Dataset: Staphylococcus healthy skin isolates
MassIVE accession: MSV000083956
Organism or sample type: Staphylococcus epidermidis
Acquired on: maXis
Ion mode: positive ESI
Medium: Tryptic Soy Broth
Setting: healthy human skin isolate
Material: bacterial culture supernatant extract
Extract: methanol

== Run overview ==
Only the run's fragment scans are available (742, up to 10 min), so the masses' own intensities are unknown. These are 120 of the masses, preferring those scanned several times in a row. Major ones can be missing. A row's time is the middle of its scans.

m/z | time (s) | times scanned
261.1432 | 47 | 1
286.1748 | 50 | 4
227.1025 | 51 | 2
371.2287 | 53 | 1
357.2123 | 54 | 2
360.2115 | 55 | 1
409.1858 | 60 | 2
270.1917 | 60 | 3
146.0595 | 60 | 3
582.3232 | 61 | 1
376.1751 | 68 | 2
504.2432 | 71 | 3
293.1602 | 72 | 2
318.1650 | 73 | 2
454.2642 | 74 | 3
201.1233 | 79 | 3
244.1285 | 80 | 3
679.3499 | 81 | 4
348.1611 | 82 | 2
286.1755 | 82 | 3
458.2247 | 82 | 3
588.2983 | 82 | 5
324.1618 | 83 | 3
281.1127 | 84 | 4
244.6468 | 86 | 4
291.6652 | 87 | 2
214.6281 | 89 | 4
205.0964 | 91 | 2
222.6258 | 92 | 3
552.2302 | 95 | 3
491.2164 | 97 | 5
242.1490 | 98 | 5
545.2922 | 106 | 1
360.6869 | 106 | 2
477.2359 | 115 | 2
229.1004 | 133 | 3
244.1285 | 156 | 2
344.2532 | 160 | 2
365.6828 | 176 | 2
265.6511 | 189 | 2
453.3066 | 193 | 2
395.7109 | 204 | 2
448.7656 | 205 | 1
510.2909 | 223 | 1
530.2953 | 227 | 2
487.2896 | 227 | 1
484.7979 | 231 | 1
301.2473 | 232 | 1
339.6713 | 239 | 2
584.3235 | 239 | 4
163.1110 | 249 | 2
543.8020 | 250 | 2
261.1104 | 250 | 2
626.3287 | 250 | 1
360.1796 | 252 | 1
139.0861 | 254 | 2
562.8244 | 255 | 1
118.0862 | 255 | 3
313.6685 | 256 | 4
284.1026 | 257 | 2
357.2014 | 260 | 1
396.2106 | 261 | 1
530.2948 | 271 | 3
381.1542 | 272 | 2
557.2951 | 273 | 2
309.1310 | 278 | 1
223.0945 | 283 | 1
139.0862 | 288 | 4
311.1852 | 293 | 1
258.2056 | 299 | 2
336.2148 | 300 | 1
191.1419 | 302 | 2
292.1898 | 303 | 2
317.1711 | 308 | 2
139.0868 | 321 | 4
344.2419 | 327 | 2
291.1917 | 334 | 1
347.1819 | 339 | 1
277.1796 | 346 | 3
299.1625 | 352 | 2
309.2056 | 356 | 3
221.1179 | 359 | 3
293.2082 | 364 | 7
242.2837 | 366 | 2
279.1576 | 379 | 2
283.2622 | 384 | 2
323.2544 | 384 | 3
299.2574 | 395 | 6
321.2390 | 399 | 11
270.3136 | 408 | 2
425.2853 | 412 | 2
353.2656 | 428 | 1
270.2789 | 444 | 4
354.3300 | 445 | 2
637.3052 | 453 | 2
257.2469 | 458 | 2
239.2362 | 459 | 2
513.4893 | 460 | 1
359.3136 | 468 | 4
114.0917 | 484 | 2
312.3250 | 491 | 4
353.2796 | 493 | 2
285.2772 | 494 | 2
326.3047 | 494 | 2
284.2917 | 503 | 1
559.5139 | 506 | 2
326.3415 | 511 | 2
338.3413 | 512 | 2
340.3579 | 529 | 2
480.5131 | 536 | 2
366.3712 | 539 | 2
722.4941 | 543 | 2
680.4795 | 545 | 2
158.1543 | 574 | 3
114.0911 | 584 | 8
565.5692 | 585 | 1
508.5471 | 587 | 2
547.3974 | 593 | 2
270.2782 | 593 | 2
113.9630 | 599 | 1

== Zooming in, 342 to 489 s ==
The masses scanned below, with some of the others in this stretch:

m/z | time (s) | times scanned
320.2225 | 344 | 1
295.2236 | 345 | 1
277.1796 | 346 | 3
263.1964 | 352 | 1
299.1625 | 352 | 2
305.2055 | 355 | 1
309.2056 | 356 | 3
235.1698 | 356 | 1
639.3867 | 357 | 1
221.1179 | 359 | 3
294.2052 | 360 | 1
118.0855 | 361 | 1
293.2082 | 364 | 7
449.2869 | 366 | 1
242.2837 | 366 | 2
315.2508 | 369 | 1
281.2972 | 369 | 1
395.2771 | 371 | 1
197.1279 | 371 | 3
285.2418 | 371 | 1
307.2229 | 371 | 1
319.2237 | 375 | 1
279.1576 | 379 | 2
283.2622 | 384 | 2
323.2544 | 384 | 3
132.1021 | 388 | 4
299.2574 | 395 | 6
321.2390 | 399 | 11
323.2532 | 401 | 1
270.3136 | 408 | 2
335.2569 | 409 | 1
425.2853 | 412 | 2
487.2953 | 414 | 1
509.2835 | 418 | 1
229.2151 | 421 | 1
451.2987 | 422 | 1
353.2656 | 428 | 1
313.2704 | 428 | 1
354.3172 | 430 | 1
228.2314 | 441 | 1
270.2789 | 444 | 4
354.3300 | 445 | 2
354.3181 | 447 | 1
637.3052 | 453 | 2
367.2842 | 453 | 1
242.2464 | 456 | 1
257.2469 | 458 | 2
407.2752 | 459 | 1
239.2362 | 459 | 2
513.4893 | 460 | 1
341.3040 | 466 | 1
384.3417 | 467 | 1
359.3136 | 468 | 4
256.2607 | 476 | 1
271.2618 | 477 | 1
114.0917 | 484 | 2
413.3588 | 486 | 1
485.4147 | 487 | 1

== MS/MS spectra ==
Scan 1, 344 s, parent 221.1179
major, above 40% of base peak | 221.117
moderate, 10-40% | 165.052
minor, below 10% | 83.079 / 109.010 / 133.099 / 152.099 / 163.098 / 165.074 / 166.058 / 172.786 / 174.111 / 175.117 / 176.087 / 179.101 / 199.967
Tentative composition C13H17O3+. A better scan would help confirm this.

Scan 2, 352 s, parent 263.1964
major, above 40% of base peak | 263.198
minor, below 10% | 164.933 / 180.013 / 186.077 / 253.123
Tentative composition C15H28NaO2+. This ion alone may not settle the call.

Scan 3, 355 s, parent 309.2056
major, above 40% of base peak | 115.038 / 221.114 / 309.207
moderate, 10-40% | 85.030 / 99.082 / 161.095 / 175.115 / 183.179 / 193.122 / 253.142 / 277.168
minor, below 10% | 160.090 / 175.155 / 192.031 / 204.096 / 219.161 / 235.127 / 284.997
Tentative composition C18H29O4+. A better scan would help confirm this. (p = 0.77).
Peak assignments:
m/z 309.207 C18H29O4+ precursor
m/z 253.142 C14H21O4+ (loss of C4H8)
m/z 219.161 C11H23O4+ (loss of C7H6)
m/z 193.122 C12H17O2+ (loss of C6H12O2)
m/z 161.095 C11H13O+ (loss of C7H16O3)
m/z 115.038 C5H7O3+ (loss of C13H22O)
m/z 99.082 C6H11O+
m/z 85.030 C4H5O2+

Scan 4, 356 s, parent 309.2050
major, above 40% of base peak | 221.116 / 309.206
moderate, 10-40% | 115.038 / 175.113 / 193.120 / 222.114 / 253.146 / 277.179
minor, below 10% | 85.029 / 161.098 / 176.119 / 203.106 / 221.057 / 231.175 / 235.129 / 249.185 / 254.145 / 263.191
Ion C18H29O4+, likely [M+H]+ of C18H28O4; structure open. (p = 0.90).
Peak assignments:
m/z 309.206 C18H29O4+ precursor
m/z 277.179 C17H25O3+ (loss of CH4O)
m/z 253.146 C14H21O4+ (loss of C4H8)
m/z 249.185 C16H25O2+ (loss of C2H4O2)
m/z 221.116 C13H17O3+ (loss of C5H12O)
m/z 193.120 C12H17O2+ (loss of C6H12O2)
m/z 175.113 C12H15O+ (loss of C6H14O3)
m/z 115.038 C5H7O3+ (loss of C13H22O)
m/z 85.029 C4H5O2+

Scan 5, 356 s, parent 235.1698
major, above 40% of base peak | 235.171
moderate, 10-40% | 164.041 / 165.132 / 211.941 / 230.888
Tentative composition C15H23O2+. A better scan would help confirm this.

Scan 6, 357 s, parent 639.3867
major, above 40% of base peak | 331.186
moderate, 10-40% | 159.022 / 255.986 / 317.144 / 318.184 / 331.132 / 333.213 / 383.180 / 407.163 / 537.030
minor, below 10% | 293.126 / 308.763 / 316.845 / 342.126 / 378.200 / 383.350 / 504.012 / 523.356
Elutes with scan 4, and together they fit one molecule, C18H28O4, as [M+H]+ there and [2M+Na]+ here. The ion is then C36H56NaO8+.
Peak assignments:
m/z 407.163 C19H28NaO8+
m/z 383.350 C24H47O3+
m/z 383.180 C21H28NaO5+
m/z 293.126 C12H21O8+

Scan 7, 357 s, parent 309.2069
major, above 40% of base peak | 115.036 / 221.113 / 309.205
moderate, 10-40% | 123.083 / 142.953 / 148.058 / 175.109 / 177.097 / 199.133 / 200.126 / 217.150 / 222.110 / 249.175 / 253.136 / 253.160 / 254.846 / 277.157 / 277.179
Tentative composition C18H29O4+. A better scan would help confirm this. Some main peaks are unassigned, so the spectrum may be mixed.

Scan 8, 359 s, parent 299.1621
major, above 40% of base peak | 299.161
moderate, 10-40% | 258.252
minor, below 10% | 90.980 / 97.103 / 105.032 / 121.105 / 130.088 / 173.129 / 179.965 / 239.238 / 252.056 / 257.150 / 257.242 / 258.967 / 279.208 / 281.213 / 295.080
Composition C17H24NaO3+; not identified further. This ion alone may not settle the call.

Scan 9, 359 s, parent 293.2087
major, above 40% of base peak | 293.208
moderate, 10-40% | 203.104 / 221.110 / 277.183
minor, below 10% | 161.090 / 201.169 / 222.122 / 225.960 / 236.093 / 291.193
Tentative composition C18H29O3+. A better scan would help confirm this.

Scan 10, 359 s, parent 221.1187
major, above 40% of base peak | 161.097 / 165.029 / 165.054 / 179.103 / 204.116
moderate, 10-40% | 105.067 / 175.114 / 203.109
Ion C13H17O3+, likely [M+H]+ of C13H16O3; structure open. A better scan would help confirm this. (p = 0.73).
Candidates for C13H16O3 [M+H]+, with the chance of each:
CC(=O)C=CC12OC1(C)C=CC(=O)C2(C)C, p=24%
7-tert-butyl-1-oxaspiro[4.5]deca-6,9-diene-2,8-dione, CC(C)(C)C1=CC2(C=CC1=O)CCC(=O)O2, p=4%
other, p=72%
Peak assignments:
m/z 165.054 C9H9O3+ (loss of C4H8)
m/z 161.097 C11H13O+ (loss of C2H4O2)

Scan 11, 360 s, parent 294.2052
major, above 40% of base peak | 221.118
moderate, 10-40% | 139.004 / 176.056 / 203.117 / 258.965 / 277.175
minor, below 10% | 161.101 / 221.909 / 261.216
Composition C17H28NO3+; not identified further. (p = 0.95).
Peak assignments:
m/z 221.118 C13H17O3+ (loss of C4H11N)

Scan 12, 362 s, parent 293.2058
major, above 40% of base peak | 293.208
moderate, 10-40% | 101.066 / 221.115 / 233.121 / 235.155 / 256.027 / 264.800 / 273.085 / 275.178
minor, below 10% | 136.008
Tentative composition C16H30NaO3+. This ion alone may not settle the call.

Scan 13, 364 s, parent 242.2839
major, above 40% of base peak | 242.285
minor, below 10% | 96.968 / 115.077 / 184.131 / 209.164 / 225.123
Tentative composition C16H36N+.

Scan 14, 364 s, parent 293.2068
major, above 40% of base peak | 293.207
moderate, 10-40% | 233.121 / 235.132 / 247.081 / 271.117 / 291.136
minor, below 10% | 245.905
Tentative composition C18H29O3+. A better scan would help confirm this.

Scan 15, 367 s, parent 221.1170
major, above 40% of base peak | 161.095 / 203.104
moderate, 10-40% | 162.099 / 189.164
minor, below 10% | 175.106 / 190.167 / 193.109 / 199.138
Tentative composition C13H17O3+. A better scan would help confirm this. (p = 0.84).
Peak assignments:
m/z 161.095 C11H13O+ (loss of C2H4O2)

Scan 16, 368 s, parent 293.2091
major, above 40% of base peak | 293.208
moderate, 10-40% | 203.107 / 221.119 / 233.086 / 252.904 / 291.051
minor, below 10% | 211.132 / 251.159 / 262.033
Tentative composition C18H29O3+. A better scan would help confirm this.

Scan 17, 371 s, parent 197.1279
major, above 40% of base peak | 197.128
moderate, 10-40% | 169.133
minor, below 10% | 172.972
Ion C10H17N2O2+, likely [M+H]+ of C10H16N2O2; structure open. A better scan would help confirm this. (p = 0.74).
Peak assignments:
m/z 197.128 C10H17N2O2+ precursor
m/z 169.133 C9H17N2O+ (loss of CO)

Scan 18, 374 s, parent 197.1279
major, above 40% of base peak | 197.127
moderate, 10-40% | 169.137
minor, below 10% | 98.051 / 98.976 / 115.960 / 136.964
Tentative composition C10H17N2O2+. A better scan would help confirm this.

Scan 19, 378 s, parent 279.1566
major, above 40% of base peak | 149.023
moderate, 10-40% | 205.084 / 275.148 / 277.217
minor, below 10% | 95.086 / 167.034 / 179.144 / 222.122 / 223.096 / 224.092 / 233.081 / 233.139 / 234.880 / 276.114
Tentatively Dibutyl phthalate, CCCCOC(=O)c1ccccc1C(=O)OCCCC or a related isomer (C16H22O4, [M+H]+). (p = 0.60). Likely class: Benzene and substituted derivatives.
Candidates for C16H22O4 [M+H]+, with the chance of each:
Dibutyl phthalate, CCCCOC(=O)c1ccccc1C(=O)OCCCC, p=39%
Diisobutyl phthalate, CC(C)COC(=O)c1ccccc1C(=O)OCC(C)C, p=7%
Dibutyl terephthalate, CCCCOC(=O)c1ccc(C(=O)OCCCC)cc1, p=5%
Octyl hydrogen phthalate, CCCCCCCCOC(=O)c1ccccc1C(=O)O, p=3%
other, p=46%
Peak assignments:
m/z 223.096 C12H15O4+ (loss of C4H8)
m/z 205.084 C12H13O3+ (loss of C4H10O)
m/z 179.144 C12H19O+ (loss of C4H4O3)
m/z 167.034 C8H7O4+ (loss of C8H16)
m/z 149.023 C8H5O3+ (loss of C8H18O)
m/z 95.086 C7H11+ (loss of C9H12O4)

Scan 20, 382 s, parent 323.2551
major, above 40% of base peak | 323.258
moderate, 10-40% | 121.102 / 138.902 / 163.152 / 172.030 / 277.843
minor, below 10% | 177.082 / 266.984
Tentative composition C20H35O3+. A better scan would help confirm this.

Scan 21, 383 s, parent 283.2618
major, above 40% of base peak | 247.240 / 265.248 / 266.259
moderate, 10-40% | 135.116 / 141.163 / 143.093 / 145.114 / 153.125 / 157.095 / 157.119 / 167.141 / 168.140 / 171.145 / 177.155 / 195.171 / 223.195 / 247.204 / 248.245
Composition C18H35O2+; not identified further.

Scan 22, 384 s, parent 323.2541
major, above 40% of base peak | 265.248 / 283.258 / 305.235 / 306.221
Tentative composition C20H35O3+. A better scan would help confirm this.

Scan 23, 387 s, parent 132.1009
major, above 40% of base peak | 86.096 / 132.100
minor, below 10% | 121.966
Ion C6H14NO2+, likely [M+H]+ of C6H13NO2; structure open. (p = 0.81). Likely class: Carboxylic acids and derivatives.
Candidates for C6H13NO2 [M+H]+, with the chance of each:
Isoleucine, CCC(C)C(N)C(=O)O, p=16%
Leucine, CC(C)CC(N)C(=O)O, p=5%
other, p=79%
Peak assignments:
m/z 132.100 C6H14NO2+ precursor
m/z 86.096 C5H12N+ (loss of CH2O2)

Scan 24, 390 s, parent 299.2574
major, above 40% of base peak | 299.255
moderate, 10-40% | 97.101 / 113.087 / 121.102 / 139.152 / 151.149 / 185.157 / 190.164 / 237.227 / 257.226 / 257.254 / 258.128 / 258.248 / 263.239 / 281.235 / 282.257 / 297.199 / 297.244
Composition C18H35O3+; not identified further. A better scan would help confirm this.

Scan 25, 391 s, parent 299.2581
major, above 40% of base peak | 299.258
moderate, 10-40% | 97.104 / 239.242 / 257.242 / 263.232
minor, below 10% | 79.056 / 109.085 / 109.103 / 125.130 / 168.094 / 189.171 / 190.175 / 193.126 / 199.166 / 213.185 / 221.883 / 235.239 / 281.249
Tentative composition C18H35O3+.

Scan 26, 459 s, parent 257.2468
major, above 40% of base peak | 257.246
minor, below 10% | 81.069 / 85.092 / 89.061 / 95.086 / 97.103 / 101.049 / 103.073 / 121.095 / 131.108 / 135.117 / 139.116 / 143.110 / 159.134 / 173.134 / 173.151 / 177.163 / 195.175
Composition C16H33O2+; not identified further. (p = 0.95).
Candidates for C16H32O2 [M+H]+, with the chance of each:
Methyl pentadecanoate, CCCCCCCCCCCCCCC(=O)OC, p=47%
Ethyl myristate, CCCCCCCCCCCCCC(=O)OCC, p=3%
other, p=50%
Peak assignments:
m/z 257.246 C16H33O2+ precursor
m/z 195.175 C13H23O+
m/z 177.163 C13H21+
m/z 135.117 C10H15+
m/z 131.108 C7H15O2+ (loss of C9H18)
m/z 103.073 C5H11O2+ (loss of C11H22)
m/z 97.103 C7H13+ (loss of C9H20O2)
m/z 95.086 C7H11+
m/z 81.069 C6H9+

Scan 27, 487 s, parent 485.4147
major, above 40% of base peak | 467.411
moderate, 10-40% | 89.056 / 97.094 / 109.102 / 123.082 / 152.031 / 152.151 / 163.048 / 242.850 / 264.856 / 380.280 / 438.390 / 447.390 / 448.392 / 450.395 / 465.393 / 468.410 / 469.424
Fragments with one fitting formula: 109.102 C8H13+.

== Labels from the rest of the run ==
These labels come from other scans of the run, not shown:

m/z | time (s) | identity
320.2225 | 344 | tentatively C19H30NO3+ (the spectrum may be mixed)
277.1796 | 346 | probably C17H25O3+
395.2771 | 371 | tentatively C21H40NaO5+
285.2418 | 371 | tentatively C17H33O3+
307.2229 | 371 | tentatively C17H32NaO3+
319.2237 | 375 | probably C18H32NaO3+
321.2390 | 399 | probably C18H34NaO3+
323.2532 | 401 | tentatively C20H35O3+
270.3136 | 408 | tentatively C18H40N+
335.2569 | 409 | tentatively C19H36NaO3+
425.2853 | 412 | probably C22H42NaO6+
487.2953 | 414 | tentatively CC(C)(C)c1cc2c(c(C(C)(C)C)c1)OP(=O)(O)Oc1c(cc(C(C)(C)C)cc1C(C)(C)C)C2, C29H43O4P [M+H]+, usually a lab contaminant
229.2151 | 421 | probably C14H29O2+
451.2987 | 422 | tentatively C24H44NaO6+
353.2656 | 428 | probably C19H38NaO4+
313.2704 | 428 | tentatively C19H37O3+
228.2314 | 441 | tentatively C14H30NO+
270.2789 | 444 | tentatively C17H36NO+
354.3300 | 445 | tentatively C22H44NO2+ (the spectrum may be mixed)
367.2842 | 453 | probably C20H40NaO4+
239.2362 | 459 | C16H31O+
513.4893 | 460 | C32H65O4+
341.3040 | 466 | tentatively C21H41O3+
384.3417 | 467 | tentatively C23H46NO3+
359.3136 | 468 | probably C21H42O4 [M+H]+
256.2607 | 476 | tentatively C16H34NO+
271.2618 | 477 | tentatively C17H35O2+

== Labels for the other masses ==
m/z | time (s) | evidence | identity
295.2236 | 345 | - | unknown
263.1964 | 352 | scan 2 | tentatively C15H28NaO2+
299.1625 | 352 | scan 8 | probably C17H24NaO3+
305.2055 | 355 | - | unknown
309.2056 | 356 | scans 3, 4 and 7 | probably C18H28O4 [M+H]+
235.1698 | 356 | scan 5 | tentatively C15H23O2+
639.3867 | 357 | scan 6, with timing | probably [2M+Na]+ of the molecule that gives 309.2056 (C18H28O4)
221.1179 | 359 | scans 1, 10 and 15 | probably C13H16O3 [M+H]+
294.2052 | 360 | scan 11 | C17H28NO3+
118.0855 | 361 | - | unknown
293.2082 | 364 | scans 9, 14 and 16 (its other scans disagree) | tentatively C18H29O3+
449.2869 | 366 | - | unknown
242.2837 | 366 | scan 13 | tentatively C16H36N+
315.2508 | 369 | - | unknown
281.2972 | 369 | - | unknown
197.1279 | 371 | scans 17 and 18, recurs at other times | probably C10H16N2O2 [M+H]+ (perhaps background, or a peak's tail)
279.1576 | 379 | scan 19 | tentatively Dibutyl phthalate or an isomer, C16H22O4 [M+H]+, usually a lab contaminant
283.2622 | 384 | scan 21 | probably C18H35O2+
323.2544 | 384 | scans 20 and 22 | tentatively C20H35O3+
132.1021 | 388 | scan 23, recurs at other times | probably C6H13NO2 [M+H]+ (perhaps background, or a peak's tail)
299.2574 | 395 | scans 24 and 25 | probably C18H35O3+
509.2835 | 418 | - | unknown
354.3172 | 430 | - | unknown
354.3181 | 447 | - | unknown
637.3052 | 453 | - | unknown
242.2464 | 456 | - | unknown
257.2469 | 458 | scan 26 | C16H33O2+
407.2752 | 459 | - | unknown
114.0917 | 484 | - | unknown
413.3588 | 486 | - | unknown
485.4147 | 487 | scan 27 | unknown

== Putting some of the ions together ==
- At 356 s, 2 masses probably come from one molecule, C18H28O4: 309.2056 [M+H]+ and 639.3867 [2M+Na]+.